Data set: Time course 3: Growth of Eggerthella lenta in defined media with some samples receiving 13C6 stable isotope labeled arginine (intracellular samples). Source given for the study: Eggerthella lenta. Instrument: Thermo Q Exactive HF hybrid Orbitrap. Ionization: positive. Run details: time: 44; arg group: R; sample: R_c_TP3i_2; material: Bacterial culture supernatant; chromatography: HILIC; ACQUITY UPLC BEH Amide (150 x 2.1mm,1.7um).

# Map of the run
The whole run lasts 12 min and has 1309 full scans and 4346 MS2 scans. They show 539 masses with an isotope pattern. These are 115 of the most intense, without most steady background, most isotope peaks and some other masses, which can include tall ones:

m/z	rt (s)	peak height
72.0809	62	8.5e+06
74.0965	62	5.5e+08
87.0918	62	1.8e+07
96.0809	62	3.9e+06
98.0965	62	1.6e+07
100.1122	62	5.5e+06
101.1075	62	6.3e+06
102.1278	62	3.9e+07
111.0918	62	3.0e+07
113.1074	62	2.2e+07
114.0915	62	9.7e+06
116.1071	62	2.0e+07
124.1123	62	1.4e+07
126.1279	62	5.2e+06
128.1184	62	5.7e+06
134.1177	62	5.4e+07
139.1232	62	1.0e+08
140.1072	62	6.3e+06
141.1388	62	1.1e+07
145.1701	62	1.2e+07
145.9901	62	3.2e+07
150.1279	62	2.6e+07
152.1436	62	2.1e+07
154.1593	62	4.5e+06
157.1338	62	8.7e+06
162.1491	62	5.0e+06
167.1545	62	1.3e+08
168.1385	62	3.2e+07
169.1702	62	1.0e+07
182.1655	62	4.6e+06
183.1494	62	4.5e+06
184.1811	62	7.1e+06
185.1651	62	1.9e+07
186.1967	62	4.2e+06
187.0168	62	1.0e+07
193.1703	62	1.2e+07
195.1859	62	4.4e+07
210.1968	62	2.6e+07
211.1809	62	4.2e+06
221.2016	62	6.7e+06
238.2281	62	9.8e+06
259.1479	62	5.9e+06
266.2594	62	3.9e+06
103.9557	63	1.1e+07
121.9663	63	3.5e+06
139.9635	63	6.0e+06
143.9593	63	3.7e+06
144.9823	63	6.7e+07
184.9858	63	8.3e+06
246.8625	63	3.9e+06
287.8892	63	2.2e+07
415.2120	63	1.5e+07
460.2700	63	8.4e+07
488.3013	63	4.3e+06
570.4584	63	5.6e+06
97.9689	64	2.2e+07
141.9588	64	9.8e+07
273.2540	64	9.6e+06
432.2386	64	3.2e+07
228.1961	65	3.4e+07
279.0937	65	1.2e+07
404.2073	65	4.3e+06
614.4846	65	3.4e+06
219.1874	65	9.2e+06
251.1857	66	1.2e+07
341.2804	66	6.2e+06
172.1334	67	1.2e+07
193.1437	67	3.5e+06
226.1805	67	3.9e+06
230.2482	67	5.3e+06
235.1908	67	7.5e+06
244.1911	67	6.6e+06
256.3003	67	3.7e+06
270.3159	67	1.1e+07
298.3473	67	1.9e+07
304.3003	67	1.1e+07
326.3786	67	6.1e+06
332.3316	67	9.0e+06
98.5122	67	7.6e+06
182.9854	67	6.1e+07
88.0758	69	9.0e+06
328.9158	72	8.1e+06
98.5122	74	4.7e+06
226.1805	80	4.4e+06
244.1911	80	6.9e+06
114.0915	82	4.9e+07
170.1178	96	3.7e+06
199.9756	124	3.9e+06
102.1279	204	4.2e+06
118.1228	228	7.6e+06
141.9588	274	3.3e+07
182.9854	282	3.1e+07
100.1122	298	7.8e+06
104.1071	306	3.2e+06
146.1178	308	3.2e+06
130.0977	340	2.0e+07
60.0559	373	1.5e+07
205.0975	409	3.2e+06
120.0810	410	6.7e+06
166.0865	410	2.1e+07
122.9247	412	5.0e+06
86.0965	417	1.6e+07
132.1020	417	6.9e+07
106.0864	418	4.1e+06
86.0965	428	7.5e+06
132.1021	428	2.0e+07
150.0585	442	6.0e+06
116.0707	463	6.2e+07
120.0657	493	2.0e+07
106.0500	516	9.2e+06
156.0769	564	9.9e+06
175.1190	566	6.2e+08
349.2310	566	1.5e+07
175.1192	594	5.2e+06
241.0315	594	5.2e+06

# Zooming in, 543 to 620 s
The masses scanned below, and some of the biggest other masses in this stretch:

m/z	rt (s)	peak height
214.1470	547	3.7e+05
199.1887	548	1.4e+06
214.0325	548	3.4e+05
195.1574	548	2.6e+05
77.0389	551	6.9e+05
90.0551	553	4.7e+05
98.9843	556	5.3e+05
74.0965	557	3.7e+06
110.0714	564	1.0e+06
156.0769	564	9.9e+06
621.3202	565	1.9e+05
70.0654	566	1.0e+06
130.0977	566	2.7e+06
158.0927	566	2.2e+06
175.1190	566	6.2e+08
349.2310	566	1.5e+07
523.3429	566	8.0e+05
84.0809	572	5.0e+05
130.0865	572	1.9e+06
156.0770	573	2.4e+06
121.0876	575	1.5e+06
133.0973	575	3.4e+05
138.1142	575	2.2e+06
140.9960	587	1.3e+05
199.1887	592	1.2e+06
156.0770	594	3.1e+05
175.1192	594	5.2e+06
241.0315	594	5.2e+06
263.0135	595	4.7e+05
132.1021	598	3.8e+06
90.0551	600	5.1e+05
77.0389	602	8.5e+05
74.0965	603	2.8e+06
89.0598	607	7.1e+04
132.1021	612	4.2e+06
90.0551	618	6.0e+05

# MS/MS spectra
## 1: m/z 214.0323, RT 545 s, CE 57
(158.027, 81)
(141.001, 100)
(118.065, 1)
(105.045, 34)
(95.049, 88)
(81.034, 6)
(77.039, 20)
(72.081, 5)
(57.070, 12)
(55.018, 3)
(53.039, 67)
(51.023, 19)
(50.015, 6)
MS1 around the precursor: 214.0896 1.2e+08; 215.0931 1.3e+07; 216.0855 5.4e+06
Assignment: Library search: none. Formula: undetermined. The spectrum may be mixed.

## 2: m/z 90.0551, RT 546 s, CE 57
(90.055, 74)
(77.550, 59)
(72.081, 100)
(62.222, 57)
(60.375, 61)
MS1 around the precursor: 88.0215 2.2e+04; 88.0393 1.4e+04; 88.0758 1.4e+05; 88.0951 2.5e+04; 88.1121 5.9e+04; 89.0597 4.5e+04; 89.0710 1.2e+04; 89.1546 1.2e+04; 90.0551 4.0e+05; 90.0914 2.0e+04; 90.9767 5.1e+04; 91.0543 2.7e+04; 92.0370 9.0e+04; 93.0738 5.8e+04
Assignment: Best ion formula, uncertain: C3H8NO2+. A better scan would help confirm this. Some main peaks are unassigned, so the spectrum may be mixed.

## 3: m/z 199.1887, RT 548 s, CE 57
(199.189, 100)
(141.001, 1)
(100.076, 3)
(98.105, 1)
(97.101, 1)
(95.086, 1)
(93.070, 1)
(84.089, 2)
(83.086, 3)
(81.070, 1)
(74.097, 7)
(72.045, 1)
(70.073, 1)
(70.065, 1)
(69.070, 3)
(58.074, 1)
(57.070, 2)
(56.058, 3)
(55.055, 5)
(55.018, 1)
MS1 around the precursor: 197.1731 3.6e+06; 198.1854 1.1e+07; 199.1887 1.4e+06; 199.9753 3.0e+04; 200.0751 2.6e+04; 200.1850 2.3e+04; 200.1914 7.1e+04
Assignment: [M+H]+ of C12H23NO; best candidate, uncertain: Azacyclotridecan-2-one, O=C1CCCCCCCCCCCN1. What was isolated is the M+1 isotope of that ion. Confidence 0.57.

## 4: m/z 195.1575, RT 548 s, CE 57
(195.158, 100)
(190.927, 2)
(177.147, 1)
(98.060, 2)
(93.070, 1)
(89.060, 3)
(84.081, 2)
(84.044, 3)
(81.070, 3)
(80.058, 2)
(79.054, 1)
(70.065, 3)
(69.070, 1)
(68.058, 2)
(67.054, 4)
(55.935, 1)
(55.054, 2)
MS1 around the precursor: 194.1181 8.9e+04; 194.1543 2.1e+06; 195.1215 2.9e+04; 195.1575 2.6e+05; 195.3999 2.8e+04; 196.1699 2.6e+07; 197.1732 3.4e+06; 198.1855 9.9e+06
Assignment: C12H20NO+; most likely C12H19NO as [M+H]+. No structure assigned. What was isolated is the M+1 isotope of that ion. Confidence 0.80.

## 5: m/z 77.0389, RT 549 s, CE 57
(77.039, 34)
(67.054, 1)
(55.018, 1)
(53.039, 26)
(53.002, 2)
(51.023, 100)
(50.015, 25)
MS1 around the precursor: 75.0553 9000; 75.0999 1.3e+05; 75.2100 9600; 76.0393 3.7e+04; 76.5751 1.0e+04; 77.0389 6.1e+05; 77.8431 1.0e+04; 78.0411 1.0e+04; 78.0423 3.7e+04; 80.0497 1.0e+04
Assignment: Composition C6H5+; not identified further. Possibly formed in the source. Confidence 0.91.
Peaks:
50.015 = C4H2+•
51.023 = C4H3+ loss of C2H2
77.039 = C6H5+ precursor

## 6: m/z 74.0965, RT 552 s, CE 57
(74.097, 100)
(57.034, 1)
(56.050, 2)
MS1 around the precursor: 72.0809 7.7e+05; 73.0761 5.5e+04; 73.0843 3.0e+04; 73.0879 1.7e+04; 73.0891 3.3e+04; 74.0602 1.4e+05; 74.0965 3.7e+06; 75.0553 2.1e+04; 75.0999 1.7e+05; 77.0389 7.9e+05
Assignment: Composition C4H12N+; not identified further.

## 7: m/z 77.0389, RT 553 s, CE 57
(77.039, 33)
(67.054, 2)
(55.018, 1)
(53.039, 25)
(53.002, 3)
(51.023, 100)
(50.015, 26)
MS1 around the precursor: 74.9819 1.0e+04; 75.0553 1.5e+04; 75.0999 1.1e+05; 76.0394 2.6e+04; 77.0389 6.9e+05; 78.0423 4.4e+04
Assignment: Composition C6H5+; not identified further. Possibly formed in the source. Confidence 0.91.
Peaks:
50.015 = C4H2+•
51.023 = C4H3+ loss of C2H2
77.039 = C6H5+ precursor

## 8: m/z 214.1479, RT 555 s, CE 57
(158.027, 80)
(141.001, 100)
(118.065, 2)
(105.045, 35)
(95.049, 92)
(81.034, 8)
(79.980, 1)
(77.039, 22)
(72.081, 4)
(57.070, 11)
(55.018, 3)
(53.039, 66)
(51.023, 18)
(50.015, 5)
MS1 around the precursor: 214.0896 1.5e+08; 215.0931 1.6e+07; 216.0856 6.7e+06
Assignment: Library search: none. Formula: undetermined. The spectrum may be mixed.

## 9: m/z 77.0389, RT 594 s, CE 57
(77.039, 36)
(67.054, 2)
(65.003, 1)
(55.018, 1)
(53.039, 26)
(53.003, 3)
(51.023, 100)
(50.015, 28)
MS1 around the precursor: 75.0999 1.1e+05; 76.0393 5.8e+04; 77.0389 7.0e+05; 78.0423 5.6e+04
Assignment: Composition C6H5+; not identified further. Possibly formed in the source. Confidence 0.91.
Peaks:
50.015 = C4H2+•
51.023 = C4H3+ loss of C2H2
77.039 = C6H5+ precursor

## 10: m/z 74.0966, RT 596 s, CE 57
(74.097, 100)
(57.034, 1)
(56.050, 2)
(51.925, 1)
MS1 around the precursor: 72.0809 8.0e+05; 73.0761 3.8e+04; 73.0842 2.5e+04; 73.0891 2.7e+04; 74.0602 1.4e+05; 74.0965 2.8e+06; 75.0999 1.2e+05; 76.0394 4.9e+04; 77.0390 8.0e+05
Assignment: Composition C4H12N+; not identified further. A better scan would help confirm this.

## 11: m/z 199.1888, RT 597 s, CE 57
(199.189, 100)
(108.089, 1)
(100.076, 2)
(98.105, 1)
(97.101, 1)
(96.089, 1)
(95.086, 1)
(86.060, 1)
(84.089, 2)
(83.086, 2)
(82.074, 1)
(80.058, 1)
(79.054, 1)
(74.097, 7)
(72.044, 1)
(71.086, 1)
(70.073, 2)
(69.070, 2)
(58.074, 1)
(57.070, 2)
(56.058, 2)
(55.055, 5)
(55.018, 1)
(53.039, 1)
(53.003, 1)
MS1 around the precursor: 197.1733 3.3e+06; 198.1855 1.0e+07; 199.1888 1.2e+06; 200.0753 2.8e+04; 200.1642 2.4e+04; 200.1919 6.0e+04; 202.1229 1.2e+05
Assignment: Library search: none. Formula: undetermined. By mass alone: 74.097 C4H12N+.

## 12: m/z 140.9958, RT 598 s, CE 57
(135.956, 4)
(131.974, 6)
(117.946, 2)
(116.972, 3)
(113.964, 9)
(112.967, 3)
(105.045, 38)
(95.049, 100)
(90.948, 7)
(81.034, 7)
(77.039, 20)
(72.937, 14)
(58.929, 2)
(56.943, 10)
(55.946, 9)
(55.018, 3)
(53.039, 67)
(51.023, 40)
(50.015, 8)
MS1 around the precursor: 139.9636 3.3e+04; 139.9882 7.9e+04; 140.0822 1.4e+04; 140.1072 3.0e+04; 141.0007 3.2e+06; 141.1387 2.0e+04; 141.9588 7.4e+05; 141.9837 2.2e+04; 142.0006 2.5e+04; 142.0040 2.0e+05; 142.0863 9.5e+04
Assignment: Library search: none. Formula: undetermined. The spectrum may be mixed.

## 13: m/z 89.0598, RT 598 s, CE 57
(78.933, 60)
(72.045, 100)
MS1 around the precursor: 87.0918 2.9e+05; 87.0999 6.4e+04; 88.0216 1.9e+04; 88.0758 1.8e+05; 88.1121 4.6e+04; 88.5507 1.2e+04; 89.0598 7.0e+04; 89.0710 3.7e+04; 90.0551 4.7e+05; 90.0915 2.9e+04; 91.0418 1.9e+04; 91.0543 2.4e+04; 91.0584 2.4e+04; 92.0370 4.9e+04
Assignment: Best ion formula, uncertain: C4H9O2+. A better scan would help confirm this. Some main peaks are unassigned, so the spectrum may be mixed.

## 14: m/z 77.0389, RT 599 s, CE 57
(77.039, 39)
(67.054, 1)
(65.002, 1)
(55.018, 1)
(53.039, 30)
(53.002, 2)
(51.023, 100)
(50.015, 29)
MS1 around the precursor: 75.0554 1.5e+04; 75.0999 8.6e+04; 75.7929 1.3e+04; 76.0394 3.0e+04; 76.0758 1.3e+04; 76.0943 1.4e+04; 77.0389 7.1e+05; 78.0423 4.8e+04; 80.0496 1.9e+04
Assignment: Best ion formula, uncertain: C6H5+. Possibly formed in the source. Confidence 0.67.
Peaks:
50.015 = C4H2+•
51.023 = C4H3+ loss of C2H2
77.039 = C6H5+ precursor

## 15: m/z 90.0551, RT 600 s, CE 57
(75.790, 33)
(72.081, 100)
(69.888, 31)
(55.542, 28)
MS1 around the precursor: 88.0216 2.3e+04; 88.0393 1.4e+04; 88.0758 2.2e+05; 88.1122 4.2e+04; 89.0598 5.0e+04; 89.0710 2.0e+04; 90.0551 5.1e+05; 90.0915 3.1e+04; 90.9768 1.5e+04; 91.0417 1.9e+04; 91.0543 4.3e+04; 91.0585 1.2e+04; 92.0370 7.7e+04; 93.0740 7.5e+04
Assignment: Best ion formula, uncertain: C3H8NO2+. Some main peaks are unassigned, so the spectrum may be mixed.

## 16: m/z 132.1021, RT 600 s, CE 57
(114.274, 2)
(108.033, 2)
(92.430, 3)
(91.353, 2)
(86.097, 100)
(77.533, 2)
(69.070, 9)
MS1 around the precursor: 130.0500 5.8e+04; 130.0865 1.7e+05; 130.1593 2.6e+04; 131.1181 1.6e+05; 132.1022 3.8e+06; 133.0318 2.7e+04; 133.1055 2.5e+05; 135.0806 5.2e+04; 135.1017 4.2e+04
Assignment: C6H14NO2+; most likely C6H13NO2 as [M+H]+. No structure assigned. Confidence 0.77. Likely class: Carboxylic acids and derivatives.
Peaks:
69.070 = C5H9+ loss of CH5NO2
86.097 = C5H12N+ loss of CH2O2

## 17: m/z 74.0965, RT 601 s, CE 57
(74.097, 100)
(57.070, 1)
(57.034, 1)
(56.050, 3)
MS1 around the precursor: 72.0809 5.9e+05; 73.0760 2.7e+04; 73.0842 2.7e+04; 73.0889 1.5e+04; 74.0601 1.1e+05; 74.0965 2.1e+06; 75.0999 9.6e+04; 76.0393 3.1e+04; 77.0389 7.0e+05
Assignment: Best ion formula, uncertain: C4H12N+.

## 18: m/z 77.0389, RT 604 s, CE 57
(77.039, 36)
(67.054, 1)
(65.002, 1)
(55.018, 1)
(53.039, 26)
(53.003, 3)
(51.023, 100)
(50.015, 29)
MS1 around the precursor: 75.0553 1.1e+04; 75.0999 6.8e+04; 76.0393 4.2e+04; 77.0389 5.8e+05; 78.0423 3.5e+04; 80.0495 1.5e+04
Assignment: Best ion formula, uncertain: C6H5+. Possibly formed in the source. Confidence 0.67.
Peaks:
50.015 = C4H2+•
51.023 = C4H3+ loss of C2H2
77.039 = C6H5+ precursor

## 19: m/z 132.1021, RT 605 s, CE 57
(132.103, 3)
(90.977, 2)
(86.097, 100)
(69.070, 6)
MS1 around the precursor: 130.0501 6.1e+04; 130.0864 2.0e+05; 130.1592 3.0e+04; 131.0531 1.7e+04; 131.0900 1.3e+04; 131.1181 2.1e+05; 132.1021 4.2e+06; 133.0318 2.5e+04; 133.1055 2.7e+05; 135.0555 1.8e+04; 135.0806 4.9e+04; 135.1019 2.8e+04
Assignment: C6H14NO2+; most likely C6H13NO2 as [M+H]+. No structure assigned. Confidence 0.77. Likely class: Carboxylic acids and derivatives.
Peaks:
69.070 = C5H9+ loss of CH5NO2
86.097 = C5H12N+ loss of CH2O2
132.103 = C6H14NO2+ precursor
Structure candidates for C6H13NO2 [M+H]+, most likely first:
Leucine, CC(C)CC(N)C(=O)O 0.34
Isoleucine, CCC(C)C(N)C(=O)O 0.07
not listed 0.59

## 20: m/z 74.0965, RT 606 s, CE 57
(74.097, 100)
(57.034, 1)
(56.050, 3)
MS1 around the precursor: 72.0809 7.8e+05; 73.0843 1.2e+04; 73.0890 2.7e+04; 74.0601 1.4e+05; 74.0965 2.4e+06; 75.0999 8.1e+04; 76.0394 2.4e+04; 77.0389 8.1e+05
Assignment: Composition C4H12N+; not identified further.

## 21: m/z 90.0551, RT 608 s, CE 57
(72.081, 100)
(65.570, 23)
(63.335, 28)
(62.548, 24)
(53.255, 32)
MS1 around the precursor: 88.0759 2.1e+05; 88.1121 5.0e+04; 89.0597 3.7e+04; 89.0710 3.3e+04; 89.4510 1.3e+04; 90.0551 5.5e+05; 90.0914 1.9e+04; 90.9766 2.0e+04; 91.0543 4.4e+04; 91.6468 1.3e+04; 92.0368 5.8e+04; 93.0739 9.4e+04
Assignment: Composition C3H8NO2+; not identified further. A better scan would help confirm this. Some main peaks are unassigned, so the spectrum may be mixed.

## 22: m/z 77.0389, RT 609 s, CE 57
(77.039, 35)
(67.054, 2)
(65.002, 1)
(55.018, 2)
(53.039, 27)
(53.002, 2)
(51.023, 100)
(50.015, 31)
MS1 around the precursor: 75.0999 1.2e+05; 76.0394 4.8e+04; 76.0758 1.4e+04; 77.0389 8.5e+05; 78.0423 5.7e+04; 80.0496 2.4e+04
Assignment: Composition C6H5+; not identified further. Possibly formed in the source. Confidence 0.91.
Peaks:
50.015 = C4H2+•
51.023 = C4H3+ loss of C2H2
77.039 = C6H5+ precursor

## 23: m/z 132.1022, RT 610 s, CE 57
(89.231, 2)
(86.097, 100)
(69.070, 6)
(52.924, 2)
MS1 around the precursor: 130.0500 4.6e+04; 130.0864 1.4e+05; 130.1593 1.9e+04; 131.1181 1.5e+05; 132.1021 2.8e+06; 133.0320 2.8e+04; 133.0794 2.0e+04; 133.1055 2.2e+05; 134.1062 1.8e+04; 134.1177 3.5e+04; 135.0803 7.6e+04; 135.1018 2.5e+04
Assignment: C6H14NO2+; most likely C6H13NO2 as [M+H]+. No structure assigned. Confidence 0.84. Likely class: Carboxylic acids and derivatives.
Peaks:
69.070 = C5H9+ loss of CH5NO2
86.097 = C5H12N+ loss of CH2O2
Structure candidates for C6H13NO2 [M+H]+, most likely first:
Leucine, CC(C)CC(N)C(=O)O 0.34
Isoleucine, CCC(C)C(N)C(=O)O 0.12
Norleucine, CCCCC(N)C(=O)O 0.05
not listed 0.49

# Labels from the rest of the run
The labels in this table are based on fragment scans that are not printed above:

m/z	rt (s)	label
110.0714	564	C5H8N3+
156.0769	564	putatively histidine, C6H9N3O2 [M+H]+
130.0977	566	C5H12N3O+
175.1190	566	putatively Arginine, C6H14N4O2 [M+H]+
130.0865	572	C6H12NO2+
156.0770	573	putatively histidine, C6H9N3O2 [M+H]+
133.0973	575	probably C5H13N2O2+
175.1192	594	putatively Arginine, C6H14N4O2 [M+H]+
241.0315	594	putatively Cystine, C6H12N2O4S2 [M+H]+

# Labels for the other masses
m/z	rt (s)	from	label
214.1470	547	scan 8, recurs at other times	not assigned (perhaps background, or a peak's tail)
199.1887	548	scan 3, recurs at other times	perhaps an isotope peak of C12H24NO+ (perhaps background, or a peak's tail)
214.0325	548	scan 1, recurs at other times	not assigned (perhaps background, or a peak's tail)
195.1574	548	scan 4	perhaps an isotope peak of C12H20NO+
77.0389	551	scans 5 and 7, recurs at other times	C6H5+ (perhaps background, or a peak's tail)
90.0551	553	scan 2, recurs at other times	tentatively C3H8NO2+ (the spectrum may be mixed) (perhaps background, or a peak's tail)
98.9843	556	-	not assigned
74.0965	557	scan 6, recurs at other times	probably C4H12N+ (perhaps background, or a peak's tail)
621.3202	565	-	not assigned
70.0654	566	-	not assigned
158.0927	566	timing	probably [M+H-NH3]+ of the molecule that gives 175.1190 (putatively Arginine)
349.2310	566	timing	probably [2M+H]+ of the molecule that gives 175.1190 (putatively Arginine)
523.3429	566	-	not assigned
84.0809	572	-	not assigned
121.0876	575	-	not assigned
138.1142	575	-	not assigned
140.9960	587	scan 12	not assigned
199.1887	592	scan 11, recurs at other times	not assigned (perhaps background, or a peak's tail)
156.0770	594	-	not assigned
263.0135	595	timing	probably [M+Na]+ of the molecule that gives 241.0315 (putatively Cystine)
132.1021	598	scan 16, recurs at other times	probably C6H13NO2 [M+H]+ (perhaps background, or a peak's tail)
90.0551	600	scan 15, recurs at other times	tentatively C3H8NO2+ (the spectrum may be mixed) (perhaps background, or a peak's tail)
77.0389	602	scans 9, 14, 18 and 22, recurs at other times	C6H5+ (perhaps background, or a peak's tail)
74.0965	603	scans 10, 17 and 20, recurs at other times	probably C4H12N+ (perhaps background, or a peak's tail)
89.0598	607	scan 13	tentatively C4H9O2+ (the spectrum may be mixed)
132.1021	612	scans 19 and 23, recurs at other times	probably C6H13NO2 [M+H]+ (perhaps background, or a peak's tail)
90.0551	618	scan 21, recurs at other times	probably C3H8NO2+ (the spectrum may be mixed) (perhaps background, or a peak's tail)

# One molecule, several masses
- At 566 s, 3 masses probably come from one molecule, putatively Arginine (C6H14N4O2): 175.1190 [M+H]+, 349.2310 [2M+H]+ and 158.0927 [M+H-NH3]+.
- At 594 s, 2 masses probably come from one molecule, putatively Cystine (C6H12N2O4S2): 241.0315 [M+H]+ and 263.0135 [M+Na]+.